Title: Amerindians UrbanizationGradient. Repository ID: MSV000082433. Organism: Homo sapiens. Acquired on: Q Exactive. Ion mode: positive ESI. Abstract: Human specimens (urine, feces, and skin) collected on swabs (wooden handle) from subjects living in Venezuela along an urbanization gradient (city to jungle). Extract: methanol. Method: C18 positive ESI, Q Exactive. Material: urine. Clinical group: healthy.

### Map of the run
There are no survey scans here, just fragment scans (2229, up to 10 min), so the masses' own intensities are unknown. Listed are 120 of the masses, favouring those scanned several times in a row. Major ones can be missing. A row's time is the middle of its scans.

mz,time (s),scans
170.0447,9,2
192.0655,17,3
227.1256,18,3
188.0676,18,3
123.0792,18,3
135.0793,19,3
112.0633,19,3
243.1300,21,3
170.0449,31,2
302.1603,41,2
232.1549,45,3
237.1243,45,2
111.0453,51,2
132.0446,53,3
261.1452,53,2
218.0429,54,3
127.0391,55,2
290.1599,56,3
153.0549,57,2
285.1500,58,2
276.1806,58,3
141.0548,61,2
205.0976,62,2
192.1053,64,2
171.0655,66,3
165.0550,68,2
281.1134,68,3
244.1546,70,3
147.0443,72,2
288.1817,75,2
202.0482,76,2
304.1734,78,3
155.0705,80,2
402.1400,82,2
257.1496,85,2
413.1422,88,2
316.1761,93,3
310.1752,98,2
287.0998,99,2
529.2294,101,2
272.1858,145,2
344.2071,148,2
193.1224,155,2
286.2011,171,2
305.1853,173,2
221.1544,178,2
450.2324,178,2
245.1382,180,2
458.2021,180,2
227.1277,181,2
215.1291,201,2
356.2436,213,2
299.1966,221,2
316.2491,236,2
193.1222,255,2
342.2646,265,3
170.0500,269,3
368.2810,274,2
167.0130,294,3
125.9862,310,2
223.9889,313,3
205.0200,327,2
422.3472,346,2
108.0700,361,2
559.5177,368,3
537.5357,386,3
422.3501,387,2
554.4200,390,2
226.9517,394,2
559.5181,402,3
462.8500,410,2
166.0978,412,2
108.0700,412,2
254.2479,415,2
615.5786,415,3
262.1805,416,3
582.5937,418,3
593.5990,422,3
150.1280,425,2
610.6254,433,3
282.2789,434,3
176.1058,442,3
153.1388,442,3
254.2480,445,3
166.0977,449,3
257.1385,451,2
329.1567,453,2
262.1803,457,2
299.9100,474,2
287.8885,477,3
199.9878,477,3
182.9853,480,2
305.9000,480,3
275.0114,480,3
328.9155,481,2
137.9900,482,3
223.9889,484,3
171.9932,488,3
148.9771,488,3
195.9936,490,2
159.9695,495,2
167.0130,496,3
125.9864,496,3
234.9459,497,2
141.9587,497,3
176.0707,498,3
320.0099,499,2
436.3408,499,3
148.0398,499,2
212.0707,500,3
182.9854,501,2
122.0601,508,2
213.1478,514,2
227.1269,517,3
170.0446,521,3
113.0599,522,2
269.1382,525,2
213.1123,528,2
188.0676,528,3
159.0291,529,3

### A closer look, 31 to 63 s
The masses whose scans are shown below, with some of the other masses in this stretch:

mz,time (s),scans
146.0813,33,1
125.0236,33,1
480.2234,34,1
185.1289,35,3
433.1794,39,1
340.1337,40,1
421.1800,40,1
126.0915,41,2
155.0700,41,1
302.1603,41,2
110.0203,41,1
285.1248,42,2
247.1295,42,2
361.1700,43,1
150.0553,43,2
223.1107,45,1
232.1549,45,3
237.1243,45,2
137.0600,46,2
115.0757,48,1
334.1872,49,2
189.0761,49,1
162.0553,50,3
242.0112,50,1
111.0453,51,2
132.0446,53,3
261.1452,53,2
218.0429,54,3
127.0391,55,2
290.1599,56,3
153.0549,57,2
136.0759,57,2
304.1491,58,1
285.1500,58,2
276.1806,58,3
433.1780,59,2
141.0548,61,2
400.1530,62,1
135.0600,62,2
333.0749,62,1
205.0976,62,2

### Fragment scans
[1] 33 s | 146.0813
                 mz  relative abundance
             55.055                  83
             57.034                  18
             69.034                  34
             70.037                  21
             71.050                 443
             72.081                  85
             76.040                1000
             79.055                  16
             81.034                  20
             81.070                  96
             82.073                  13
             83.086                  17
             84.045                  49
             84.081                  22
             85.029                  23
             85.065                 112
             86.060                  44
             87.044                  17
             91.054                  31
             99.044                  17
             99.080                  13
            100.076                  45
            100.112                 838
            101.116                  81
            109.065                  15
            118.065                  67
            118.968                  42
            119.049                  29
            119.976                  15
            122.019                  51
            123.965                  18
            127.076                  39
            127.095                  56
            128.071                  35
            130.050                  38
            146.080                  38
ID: Ion C6H12NO3+, likely [M+H]+ of C6H11NO3; structure open.
Structure candidates for C6H11NO3 [M+H]+, most likely first:
- N-butyrylglycine, CCCC(=O)NCC(=O)O, p=7%
- N-Isobutyrylglycine, CC(C)C(=O)NCC(=O)O, p=5%
- none of these, p=88%

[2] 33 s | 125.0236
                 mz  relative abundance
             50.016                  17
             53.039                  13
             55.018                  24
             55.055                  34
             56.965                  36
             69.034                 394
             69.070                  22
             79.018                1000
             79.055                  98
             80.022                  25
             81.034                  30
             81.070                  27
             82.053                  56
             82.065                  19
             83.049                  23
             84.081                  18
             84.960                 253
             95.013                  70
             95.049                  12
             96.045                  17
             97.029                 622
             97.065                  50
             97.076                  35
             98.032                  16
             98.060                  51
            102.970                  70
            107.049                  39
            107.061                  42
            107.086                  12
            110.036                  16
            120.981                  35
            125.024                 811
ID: Ion C6H5O3+, likely [M+H]+ of C6H4O3; structure open.
Structure candidates for C6H4O3 [M+H]+, most likely first:
- 2,5-Furandicarboxaldehyde, O=Cc1ccc(C=O)o1, p=6%
- 6-oxopyran-3-carbaldehyde, O=Cc1ccc(=O)oc1, p=4%
- 2-(5-oxofuran-2-ylidene)acetaldehyde, O=CC=C1C=CC(=O)O1, p=4%
- 7,8-dioxabicyclo[4.2.0]octa-1,3,5-trien-2-ol, Oc1cccc2ooc12, p=3%
- none of these, p=83%

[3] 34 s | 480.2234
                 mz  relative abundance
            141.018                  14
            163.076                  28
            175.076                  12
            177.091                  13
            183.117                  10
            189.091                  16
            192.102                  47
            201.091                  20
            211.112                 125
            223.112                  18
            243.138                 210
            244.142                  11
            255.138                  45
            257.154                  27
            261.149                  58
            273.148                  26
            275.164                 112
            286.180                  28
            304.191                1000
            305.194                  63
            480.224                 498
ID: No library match. Tentative formulas, best first: C24H34NO9+, score 0.54. Neutral losses: C6H8O6 to 304.191.

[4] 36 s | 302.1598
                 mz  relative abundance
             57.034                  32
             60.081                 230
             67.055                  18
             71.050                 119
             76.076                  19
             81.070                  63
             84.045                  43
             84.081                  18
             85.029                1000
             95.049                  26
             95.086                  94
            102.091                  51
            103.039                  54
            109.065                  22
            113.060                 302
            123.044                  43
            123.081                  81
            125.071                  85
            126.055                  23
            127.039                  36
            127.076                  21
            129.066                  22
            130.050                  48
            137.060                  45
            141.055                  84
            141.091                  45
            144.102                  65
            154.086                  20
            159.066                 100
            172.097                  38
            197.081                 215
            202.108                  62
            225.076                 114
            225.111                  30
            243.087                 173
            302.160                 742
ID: CAR 7:2;O2, C14H23NO6, [M+H]+; acylcarnitine by its class-specific fragments. The places of the oxygens and of any double bond are not determined.

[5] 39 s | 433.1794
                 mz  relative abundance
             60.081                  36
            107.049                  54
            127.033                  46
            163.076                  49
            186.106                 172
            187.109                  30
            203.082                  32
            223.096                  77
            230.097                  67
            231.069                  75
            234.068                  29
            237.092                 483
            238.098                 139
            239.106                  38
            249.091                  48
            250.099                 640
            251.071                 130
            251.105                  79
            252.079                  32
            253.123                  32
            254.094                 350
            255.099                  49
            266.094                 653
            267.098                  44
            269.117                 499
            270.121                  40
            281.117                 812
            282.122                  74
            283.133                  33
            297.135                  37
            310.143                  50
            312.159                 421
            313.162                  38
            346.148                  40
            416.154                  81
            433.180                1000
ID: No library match. Tentative formulas, best first: C22H29N2O5S+, score 0.66. Top candidate: [M+H]+ of C22H28N2O5S.

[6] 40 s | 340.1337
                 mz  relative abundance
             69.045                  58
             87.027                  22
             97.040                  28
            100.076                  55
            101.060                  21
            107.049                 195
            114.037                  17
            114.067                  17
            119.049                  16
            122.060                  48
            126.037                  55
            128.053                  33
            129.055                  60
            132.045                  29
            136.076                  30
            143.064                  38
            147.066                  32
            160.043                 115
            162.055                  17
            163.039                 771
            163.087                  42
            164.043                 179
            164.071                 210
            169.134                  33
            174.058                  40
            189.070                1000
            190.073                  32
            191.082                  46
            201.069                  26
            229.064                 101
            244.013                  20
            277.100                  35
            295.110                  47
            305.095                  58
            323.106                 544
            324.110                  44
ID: [M+H]+ of C15H21N3O4S; best candidate, uncertain: CC1(C)SC(CNC(=O)C(N)c2ccc(O)cc2)NC1C(=O)O.
Structure candidates for C15H21N3O4S [M+H]+, most likely first:
- CC1(C)SC(CNC(=O)C(N)c2ccc(O)cc2)NC1C(=O)O, p=70%
- none of these, p=30%

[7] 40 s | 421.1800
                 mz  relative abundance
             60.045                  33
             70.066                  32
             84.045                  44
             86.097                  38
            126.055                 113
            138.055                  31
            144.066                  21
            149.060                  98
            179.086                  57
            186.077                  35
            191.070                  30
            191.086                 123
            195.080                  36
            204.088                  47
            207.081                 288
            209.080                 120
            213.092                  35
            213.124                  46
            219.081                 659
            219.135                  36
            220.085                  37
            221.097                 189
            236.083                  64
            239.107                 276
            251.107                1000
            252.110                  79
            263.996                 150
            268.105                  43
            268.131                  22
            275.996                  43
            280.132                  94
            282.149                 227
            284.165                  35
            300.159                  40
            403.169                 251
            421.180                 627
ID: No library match. Tentative formulas, best first: C21H29N2O5S+, score 0.57. Top candidate: [M+H]+ of C21H28N2O5S. Neutral losses: H2O to 403.169.

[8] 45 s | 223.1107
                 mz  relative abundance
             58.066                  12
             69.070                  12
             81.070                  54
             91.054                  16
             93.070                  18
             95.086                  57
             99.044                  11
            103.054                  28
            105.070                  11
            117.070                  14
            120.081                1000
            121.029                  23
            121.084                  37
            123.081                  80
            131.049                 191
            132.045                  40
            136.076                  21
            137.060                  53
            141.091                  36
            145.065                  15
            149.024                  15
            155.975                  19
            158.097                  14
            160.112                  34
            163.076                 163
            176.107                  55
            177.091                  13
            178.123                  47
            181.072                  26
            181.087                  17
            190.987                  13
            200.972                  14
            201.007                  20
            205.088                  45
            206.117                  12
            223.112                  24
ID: Ion C11H15N2O3+, likely [M+H]+ of C11H14N2O3; structure open.

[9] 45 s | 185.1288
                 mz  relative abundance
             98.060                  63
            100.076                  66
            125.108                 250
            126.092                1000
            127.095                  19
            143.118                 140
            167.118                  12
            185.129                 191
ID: Ion formula C9H17N2O2+; adduct and structure open.

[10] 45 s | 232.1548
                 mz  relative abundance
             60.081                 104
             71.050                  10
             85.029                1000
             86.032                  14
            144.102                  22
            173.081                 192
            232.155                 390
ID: [M]+ of CAR 4:0, C11H22NO4; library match, given at the level the spectrum supports.

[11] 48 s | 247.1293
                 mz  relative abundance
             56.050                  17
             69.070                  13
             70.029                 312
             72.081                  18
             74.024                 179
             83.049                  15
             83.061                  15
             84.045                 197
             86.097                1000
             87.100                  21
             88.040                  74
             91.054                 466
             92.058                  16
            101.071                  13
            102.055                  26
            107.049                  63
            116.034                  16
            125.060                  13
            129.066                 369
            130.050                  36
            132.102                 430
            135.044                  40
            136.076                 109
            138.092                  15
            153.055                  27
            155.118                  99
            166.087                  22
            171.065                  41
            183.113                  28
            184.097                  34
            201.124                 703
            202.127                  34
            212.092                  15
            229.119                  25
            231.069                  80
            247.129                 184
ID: Ion C10H19N2O5+, likely [M+H]+ of C10H18N2O5; structure open.
Structure candidates for C10H18N2O5 [M+H]+, most likely first:
- Asp-Ile, CCC(C)C(NC(=O)C(N)CC(=O)O)C(=O)O, p=7%
- beta-Asp-Ile, CCC(C)C(NC(=O)CC(N)C(=O)O)C(=O)O, p=3%
- beta-Aspartylleucine, CC(C)CC(NC(=O)CC(N)C(=O)O)C(=O)O, p=3%
- none of these, p=87%

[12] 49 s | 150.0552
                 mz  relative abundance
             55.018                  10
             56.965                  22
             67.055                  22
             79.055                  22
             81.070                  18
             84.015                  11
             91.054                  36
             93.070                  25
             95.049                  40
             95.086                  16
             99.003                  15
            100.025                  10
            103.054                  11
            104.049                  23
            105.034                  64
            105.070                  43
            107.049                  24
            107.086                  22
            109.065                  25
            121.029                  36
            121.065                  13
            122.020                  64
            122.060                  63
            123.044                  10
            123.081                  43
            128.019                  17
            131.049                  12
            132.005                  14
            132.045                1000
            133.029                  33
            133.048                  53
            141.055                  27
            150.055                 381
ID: Ion formula C8H8NO2+; adduct and structure open.

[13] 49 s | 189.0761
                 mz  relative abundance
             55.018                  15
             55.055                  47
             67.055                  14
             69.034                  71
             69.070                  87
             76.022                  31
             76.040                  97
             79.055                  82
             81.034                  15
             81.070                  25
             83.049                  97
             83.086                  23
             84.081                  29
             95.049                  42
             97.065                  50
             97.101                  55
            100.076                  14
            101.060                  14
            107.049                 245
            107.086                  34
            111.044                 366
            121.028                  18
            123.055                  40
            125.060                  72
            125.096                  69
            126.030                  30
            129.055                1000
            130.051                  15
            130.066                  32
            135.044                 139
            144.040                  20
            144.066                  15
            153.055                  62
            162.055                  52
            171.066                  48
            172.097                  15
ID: Ion C8H13O5+, likely [M+H]+ of C8H12O5; structure open.
Structure candidates for C8H12O5 [M+H]+, most likely first:
- 2-[(2S,5R)-5-(carboxymethyl)oxolan-2-yl]acetic acid, O=C(O)CC1CCC(CC(=O)O)O1, p=41%
- none of these, p=59%

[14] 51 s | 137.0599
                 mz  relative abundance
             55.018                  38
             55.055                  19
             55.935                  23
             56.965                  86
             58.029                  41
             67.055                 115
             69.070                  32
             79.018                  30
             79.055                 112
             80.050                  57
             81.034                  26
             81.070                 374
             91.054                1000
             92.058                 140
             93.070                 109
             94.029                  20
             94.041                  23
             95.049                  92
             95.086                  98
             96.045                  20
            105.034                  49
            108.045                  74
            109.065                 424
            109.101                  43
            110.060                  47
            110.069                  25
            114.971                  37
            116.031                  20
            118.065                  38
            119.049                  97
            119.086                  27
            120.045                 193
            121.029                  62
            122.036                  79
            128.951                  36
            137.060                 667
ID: Ion formula C8H9O2+; adduct and structure open.

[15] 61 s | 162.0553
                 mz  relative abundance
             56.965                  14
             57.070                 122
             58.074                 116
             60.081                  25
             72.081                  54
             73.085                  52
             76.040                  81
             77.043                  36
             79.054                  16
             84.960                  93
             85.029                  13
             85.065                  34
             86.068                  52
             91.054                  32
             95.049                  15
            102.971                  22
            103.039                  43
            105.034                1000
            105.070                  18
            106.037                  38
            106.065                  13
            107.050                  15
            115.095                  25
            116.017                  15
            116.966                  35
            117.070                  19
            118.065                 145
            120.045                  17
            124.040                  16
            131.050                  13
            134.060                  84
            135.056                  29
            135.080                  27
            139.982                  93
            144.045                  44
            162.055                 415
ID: Ion formula C9H8NO2+; adduct and structure open.
Structure candidates for C9H9NO3 [M+H-H2O]+, most likely first:
- Hippuric acid, O=C(O)CNC(=O)c1ccccc1, p=11%
- none of these, p=89%

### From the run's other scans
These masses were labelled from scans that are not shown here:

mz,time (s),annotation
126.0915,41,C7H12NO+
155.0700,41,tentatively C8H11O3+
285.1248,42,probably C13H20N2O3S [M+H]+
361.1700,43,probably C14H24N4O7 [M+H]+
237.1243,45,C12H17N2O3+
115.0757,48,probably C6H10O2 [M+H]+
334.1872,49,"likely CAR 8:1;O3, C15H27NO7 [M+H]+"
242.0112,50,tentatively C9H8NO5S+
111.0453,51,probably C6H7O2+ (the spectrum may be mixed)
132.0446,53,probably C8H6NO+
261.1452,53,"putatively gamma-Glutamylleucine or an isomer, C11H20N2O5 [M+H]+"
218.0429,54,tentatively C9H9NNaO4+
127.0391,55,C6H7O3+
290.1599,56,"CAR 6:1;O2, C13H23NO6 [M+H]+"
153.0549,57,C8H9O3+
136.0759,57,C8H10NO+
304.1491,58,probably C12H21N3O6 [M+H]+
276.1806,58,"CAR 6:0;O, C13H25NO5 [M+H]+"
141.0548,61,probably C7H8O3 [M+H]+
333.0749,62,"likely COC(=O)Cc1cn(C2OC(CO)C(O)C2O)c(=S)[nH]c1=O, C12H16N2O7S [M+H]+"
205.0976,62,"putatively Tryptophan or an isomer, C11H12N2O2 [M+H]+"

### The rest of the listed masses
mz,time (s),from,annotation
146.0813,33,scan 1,probably C6H11NO3 [M+H]+
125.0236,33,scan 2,probably C6H4O3 [M+H]+
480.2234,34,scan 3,unlabelled
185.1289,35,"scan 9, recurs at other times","C9H17N2O2+ (perhaps background, or a peak's tail)"
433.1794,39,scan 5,unlabelled
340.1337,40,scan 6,"tentatively CC1(C)SC(CNC(=O)C(N)c2ccc(O)cc2)NC1C(=O)O, C15H21N3O4S [M+H]+"
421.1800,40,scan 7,unlabelled
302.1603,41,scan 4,"CAR 7:2;O2, C14H23NO6 [M+H]+"
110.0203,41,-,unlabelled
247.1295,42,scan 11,probably C10H18N2O5 [M+H]+
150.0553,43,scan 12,C8H8NO2+
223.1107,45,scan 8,probably C11H14N2O3 [M+H]+
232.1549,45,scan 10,"putatively CAR 4:0, C11H22NO4 [M]+"
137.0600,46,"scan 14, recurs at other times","C8H9O2+ (perhaps background, or a peak's tail)"
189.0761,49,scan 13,probably C8H12O5 [M+H]+
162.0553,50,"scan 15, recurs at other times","C9H8NO2+ (perhaps background, or a peak's tail)"
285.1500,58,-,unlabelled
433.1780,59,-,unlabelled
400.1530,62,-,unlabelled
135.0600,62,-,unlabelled